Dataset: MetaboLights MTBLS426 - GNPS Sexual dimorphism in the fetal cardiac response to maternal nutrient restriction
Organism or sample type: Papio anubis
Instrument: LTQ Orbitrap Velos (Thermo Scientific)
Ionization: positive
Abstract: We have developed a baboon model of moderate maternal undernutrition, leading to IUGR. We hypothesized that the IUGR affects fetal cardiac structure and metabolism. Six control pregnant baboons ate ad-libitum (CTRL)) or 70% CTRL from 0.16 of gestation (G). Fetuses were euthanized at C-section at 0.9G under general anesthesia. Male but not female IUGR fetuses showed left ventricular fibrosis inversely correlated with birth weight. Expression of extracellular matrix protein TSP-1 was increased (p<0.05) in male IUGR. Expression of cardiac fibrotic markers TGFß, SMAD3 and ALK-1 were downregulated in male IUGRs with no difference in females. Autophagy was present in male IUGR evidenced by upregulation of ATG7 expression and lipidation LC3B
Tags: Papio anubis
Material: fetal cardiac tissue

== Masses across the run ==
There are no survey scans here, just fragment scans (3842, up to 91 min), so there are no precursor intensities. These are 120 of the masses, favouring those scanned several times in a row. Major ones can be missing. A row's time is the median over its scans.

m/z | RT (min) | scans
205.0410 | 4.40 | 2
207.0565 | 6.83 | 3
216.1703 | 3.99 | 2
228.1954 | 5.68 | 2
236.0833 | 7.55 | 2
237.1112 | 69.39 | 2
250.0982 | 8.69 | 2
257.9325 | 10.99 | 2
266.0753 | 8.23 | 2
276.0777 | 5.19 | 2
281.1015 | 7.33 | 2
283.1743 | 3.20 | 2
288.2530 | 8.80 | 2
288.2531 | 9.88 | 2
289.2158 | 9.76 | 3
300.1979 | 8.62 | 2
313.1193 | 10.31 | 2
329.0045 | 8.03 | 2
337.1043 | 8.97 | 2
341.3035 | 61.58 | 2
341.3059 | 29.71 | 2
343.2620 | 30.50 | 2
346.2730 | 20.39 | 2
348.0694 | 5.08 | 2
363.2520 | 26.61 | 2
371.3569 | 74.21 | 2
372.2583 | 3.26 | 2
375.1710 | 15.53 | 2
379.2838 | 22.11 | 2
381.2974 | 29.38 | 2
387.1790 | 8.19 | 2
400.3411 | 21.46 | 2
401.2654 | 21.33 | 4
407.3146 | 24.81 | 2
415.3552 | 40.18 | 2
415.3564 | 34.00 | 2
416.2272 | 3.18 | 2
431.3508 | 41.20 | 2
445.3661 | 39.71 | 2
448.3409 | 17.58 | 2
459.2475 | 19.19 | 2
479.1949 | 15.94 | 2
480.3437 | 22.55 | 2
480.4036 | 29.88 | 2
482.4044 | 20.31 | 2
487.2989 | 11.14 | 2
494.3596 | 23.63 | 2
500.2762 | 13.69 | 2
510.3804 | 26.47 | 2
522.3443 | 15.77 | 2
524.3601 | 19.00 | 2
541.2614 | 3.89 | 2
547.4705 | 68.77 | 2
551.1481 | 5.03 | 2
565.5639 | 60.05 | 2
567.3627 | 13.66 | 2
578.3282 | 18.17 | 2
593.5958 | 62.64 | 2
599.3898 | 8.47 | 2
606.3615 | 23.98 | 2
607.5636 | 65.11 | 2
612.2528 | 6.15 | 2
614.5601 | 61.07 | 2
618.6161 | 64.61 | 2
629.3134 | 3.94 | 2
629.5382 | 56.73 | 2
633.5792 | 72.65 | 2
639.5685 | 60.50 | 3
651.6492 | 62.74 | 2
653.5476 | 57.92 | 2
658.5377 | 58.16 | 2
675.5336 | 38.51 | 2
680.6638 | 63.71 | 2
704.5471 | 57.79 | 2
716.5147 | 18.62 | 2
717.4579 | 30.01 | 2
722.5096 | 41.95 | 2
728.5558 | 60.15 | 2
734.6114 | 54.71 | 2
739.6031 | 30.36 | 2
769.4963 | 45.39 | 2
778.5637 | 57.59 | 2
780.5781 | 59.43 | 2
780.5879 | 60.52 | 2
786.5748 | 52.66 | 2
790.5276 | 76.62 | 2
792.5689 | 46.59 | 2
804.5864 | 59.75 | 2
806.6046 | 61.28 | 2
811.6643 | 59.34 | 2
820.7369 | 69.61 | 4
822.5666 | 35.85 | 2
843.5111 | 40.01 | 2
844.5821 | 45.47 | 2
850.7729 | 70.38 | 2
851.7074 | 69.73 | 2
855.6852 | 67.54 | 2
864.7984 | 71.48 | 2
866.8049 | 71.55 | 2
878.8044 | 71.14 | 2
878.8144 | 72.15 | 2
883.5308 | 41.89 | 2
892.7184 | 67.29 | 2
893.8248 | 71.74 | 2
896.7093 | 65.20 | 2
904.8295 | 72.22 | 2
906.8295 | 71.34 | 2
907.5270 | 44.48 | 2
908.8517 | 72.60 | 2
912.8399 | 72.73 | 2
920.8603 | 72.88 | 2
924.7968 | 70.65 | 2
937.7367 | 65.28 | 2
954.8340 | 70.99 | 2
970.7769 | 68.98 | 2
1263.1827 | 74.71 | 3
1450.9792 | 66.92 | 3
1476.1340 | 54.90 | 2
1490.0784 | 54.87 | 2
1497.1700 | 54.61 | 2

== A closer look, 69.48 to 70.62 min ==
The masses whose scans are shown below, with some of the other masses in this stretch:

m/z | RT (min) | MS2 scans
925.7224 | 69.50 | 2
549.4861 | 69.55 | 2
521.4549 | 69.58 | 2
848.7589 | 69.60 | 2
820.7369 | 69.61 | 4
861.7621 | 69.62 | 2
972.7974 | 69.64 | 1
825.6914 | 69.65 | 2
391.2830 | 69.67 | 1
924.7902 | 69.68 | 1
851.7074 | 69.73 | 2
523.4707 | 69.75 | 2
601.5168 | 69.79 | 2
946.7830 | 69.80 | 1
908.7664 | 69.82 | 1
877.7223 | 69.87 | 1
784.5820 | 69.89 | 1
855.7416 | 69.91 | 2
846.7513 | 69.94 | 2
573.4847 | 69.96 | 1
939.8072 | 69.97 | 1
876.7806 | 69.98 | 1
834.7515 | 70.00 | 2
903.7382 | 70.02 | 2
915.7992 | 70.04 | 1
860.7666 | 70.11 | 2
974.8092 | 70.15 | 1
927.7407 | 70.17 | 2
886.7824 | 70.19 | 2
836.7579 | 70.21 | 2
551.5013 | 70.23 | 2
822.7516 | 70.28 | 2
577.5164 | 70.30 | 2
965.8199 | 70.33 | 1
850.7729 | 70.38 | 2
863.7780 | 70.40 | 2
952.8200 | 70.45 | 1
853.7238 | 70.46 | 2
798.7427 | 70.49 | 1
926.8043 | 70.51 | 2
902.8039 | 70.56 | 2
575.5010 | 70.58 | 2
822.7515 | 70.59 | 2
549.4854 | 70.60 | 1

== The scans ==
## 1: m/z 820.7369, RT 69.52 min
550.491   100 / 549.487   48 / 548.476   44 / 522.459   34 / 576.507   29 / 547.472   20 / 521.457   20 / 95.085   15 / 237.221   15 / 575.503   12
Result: triacylglycerol; TG 48:2; C51H94O6; [M+NH4]+.
Fragment ions: 576.507 C37H68O4+•; 575.503 C37H67O4+; 549.487 C35H65O4+; 547.472 C35H63O4+; 521.457 C33H61O4+; 237.221 C16H29O+; 95.085 C7H11+

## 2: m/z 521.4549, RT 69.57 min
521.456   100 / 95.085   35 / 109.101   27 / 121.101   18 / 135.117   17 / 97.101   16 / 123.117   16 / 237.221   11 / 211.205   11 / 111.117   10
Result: The ion is C33H61O4+.
Fragment ions: 521.456 precursor; 237.221 C16H29O+; 211.205 C14H27O+; 135.117 C10H15+; 123.117 C9H15+; 121.101 C9H13+; 111.117 C8H15+; 109.101 C8H13+; 97.101 C7H13+; 95.085 C7H11+

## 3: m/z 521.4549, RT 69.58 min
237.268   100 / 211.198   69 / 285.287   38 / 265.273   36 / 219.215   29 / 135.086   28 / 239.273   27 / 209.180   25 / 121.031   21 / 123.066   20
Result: The ion is C33H61O4+. A better scan would help confirm this. Some main peaks are unassigned, so the spectrum may be mixed.

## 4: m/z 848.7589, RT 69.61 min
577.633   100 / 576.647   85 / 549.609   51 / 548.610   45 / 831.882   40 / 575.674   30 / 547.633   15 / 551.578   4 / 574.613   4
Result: The ion is C53H100NO6+. What was isolated is the M+2 isotope of that ion.

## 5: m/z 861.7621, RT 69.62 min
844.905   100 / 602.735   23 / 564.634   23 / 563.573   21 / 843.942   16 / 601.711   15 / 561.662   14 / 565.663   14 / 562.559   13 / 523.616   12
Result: Ion formula probably C53H101N2O6+. This ion alone may not settle the call.

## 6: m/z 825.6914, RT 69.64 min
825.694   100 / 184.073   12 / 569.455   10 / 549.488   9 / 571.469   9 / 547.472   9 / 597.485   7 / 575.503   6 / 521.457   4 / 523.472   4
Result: Comes out with scan 1, and together they fit one molecule, C51H94O6, as [M+NH4]+ there and [M+Na]+ here. Going by this scan only: No confident match or formula.

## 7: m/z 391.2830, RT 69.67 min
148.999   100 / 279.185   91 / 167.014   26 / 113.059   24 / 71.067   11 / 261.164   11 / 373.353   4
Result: Ion formula probably C24H39O4+. May be an in-source fragment. Some main peaks are unassigned, so the spectrum may be mixed.

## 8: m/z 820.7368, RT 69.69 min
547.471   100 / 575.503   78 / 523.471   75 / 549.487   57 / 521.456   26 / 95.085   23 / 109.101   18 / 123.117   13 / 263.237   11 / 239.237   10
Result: triacylglycerol; TG 48:2; C51H94O6; [M+NH4]+.
Fragment ions: 575.503 C37H67O4+; 549.487 C35H65O4+; 547.471 C35H63O4+; 523.471 C33H63O4+; 521.456 C33H61O4+; 263.237 C18H31O+; 239.237 C16H31O+; 123.117 C9H15+; 109.101 C8H13+; 95.085 C7H11+

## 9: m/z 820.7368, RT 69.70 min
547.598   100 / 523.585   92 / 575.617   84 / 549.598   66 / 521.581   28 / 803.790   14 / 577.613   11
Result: Ion formula probably C51H98NO6+.

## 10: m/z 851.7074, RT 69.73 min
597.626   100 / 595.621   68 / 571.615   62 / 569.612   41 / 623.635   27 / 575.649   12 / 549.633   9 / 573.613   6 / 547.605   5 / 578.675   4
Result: The ion is C53H96NaO6+. A better scan would help confirm this.

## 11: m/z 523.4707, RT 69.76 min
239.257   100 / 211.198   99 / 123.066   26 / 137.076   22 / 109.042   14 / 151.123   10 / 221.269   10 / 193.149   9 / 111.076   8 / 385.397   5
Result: The ion is C33H63O4+. A better scan would help confirm this. Some main peaks are unassigned, so the spectrum may be mixed.

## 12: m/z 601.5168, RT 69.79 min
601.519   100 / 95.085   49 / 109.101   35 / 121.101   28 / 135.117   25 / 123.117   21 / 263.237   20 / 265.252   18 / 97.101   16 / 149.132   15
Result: C39H69O4+; most likely C39H70O5 as [M+H-H2O]+. No structure assigned.
Fragment ions: 601.519 precursor; 265.252 C18H33O+; 263.237 C18H31O+; 149.132 C11H17+; 135.117 C10H15+; 123.117 C9H15+; 121.101 C9H13+; 109.101 C8H13+; 97.101 C7H13+; 95.085 C7H11+

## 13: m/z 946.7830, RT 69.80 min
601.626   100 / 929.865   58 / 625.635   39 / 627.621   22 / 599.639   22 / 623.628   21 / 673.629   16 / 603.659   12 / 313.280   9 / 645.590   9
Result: The ion is C61H104NO6+.
Fragment ions: 673.629 C48H81O+; 601.626 C42H81O+

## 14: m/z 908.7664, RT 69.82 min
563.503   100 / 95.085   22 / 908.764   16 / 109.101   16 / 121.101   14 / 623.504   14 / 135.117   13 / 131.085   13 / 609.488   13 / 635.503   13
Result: triacylglycerol; TG 55:7; C58H98O6; [M+NH4]+.
Fragment ions: 908.764 precursor; 635.503 C42H67O4+; 623.504 C41H67O4+; 609.488 C40H65O4+; 563.503 C36H67O4+; 135.117 C10H15+; 131.085 C10H11+; 121.101 C9H13+; 109.101 C8H13+; 95.085 C7H11+

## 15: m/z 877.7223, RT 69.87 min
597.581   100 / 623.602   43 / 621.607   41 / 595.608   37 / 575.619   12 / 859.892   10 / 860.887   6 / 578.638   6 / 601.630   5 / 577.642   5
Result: The ion is C55H98NaO6+. A better scan would help confirm this.

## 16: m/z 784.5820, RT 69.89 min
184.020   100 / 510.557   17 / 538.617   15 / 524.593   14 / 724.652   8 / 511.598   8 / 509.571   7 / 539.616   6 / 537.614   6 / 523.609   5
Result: Ion formula probably C44H83NO8P+.

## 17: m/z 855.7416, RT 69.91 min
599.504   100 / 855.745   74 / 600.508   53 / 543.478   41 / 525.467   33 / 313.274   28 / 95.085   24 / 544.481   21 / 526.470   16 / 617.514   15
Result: C55H99O6+; most likely C55H98O6 as [M+H]+. No structure assigned.
Fragment ions: 855.745 precursor; 617.514 C39H69O5+; 600.508 C39H68O4+•; 599.504 C39H67O4+; 544.481 C36H64O3+•; 543.478 C36H63O3+; 525.467 C36H61O2+; 313.274 C19H37O3+; 95.085 C7H11+

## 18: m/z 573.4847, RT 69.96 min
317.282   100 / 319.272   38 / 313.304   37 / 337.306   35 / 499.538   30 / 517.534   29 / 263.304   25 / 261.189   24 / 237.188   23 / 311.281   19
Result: Ion formula probably C37H65O4+. Some main peaks are unassigned, so the spectrum may be mixed.

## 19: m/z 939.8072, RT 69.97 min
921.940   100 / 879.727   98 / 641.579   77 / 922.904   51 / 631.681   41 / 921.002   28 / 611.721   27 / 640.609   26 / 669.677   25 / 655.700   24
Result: Ion formula probably C59H107N2O6+. This ion alone may not settle the call.

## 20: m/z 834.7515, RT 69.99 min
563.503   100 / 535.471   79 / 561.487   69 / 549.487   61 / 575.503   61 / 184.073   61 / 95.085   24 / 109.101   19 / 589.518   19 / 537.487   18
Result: Lipid: TG 49:2 (C52H96O6, [M+NH4]+). Sum composition; the individual chains are not resolved.
Fragment ions: 589.518 C38H69O4+; 575.503 C37H67O4+; 563.503 C36H67O4+; 561.487 C36H65O4+; 549.487 C35H65O4+; 537.487 C34H65O4+; 535.471 C34H63O4+; 109.101 C8H13+; 95.085 C7H11+

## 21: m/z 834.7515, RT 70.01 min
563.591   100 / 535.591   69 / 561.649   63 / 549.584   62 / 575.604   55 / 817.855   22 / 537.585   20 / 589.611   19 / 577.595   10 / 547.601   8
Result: The ion is C52H100NO6+. A better scan would help confirm this.

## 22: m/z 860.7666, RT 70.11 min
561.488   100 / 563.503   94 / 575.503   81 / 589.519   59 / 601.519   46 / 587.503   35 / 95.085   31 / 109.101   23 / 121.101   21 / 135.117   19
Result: Lipid: TG 51:3 (C54H98O6, [M+NH4]+).
Fragment ions: 601.519 C39H69O4+; 589.519 C38H69O4+; 587.503 C38H67O4+; 575.503 C37H67O4+; 563.503 C36H67O4+; 561.488 C36H65O4+; 135.117 C10H15+; 121.101 C9H13+; 109.101 C8H13+; 95.085 C7H11+

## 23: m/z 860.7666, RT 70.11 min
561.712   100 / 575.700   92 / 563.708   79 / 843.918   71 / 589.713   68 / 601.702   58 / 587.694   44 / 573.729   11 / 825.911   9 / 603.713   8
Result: Ion formula probably C54H102NO6+.

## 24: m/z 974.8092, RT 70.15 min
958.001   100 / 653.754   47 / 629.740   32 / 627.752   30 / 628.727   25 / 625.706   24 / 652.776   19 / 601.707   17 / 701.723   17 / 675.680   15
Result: Ion formula probably C63H108NO6+. A better scan would help confirm this.

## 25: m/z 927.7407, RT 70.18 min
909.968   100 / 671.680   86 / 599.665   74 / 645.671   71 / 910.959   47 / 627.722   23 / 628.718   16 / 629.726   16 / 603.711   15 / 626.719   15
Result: The ion is C59H100NaO6+. A better scan would help confirm this.

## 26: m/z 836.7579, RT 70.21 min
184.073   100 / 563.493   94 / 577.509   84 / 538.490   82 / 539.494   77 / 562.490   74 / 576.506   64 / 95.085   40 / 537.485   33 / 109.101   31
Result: Small ions: 109.101 C8H13+, 95.085 C7H11+.

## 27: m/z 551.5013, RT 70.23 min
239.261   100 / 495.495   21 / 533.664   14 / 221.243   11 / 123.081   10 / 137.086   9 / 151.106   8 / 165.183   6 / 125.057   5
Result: The ion is C35H67O4+. A better scan would help confirm this. Some main peaks are unassigned, so the spectrum may be mixed.

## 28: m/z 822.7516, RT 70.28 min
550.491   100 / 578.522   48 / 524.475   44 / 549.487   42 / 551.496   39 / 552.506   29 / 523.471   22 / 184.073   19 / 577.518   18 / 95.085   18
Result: Level 3: TG 48:1 | C51H96O6 | [M+NH4]+.
Fragment ions: 577.518 C37H69O4+; 549.487 C35H65O4+; 523.471 C33H63O4+; 95.085 C7H11+

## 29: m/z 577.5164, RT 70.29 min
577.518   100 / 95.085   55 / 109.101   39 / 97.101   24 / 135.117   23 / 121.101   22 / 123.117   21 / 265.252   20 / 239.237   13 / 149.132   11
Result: The ion is C37H69O4+.
Fragment ions: 577.518 precursor; 265.252 C18H33O+; 239.237 C16H31O+; 149.132 C11H17+; 135.117 C10H15+; 123.117 C9H15+; 121.101 C9H13+; 109.101 C8H13+; 97.101 C7H13+; 95.085 C7H11+

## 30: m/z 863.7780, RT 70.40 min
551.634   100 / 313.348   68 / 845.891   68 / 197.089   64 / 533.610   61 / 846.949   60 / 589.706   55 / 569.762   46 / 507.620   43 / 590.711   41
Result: Ion formula probably C53H103N2O6+. This ion alone may not settle the call.

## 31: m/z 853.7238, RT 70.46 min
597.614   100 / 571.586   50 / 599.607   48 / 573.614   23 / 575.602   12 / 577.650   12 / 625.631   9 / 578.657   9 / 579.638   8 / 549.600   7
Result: C53H98NaO6+; most likely C53H98O6 as [M+Na]+. No structure assigned. Likely class: Glycerolipids. A better scan would help confirm this.
Fragment ions: 599.607 C40H80NaO+; 597.614 C39H81O3+

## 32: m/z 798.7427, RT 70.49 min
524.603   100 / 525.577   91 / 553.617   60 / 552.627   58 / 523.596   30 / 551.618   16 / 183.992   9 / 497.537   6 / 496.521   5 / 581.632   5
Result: Ion formula probably C49H98NO6+. What was isolated is the M+2 isotope of that ion.

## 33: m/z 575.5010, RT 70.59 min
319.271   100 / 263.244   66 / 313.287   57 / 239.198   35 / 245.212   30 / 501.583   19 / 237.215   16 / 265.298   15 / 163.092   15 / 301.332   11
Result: The ion is C37H67O4+. A better scan would help confirm this. Some main peaks are unassigned, so the spectrum may be mixed.

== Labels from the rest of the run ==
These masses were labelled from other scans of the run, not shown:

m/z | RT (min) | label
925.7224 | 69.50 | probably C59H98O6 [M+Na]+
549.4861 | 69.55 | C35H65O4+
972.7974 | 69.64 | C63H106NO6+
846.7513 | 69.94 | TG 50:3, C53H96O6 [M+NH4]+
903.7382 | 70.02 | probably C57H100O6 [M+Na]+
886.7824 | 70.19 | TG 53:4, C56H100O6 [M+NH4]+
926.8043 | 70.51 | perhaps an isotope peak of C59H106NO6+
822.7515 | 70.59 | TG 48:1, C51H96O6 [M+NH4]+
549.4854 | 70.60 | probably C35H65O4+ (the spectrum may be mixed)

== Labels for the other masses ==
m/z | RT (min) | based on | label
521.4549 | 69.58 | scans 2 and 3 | C33H61O4+
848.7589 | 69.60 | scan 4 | perhaps an isotope peak of C53H100NO6+
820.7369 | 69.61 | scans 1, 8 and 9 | TG 48:2, C51H94O6 [M+NH4]+
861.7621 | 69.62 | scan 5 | tentatively C53H101N2O6+
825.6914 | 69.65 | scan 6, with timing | probably [M+Na]+ of the molecule that gives 820.7369 (TG 48:2)
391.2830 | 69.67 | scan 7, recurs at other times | tentatively C24H39O4+ (the spectrum may be mixed) (perhaps background, or a peak's tail)
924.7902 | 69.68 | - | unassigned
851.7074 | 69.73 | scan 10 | probably C53H96NaO6+
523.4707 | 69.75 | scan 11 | probably C33H63O4+ (the spectrum may be mixed)
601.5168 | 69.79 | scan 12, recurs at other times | probably C39H70O5 [M+H-H2O]+ (perhaps background, or a peak's tail)
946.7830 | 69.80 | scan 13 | C61H104NO6+
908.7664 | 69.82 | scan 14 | TG 55:7, C58H98O6 [M+NH4]+
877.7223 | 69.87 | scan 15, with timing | probably [M+Na]+ of the molecule that gives 855.7416 (C55H98O6)
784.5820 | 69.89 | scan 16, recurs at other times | tentatively C44H83NO8P+ (perhaps background, or a peak's tail)
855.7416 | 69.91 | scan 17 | probably C55H98O6 [M+H]+
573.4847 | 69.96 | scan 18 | tentatively C37H65O4+ (the spectrum may be mixed)
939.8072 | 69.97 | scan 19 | tentatively C59H107N2O6+
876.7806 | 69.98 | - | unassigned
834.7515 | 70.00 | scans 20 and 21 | TG 49:2, C52H96O6 [M+NH4]+
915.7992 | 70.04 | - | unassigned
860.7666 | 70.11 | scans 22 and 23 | TG 51:3, C54H98O6 [M+NH4]+
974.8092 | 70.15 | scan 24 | tentatively C63H108NO6+
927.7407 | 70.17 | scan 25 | probably C59H100NaO6+
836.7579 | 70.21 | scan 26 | unassigned
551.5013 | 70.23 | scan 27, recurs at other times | probably C35H67O4+ (the spectrum may be mixed) (perhaps background, or a peak's tail)
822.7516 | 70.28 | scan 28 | TG 48:1, C51H96O6 [M+NH4]+
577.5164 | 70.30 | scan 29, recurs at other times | C37H69O4+ (perhaps background, or a peak's tail)
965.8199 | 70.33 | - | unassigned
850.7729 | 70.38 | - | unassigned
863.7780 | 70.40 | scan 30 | tentatively C53H103N2O6+
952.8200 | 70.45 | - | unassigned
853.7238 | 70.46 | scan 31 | probably C53H98O6 [M+Na]+
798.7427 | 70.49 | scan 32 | perhaps an isotope peak of C49H98NO6+
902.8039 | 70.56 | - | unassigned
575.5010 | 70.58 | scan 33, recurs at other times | probably C37H67O4+ (the spectrum may be mixed) (perhaps background, or a peak's tail)

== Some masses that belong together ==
- At 69.61 min, 2 masses probably come from one molecule, TG 48:2 (C51H94O6): 820.7369 [M+NH4]+ and 825.6914 [M+Na]+.
- At 69.91 min, 2 masses probably come from one molecule, C55H98O6: 855.7416 [M+H]+ and 877.7223 [M+Na]+.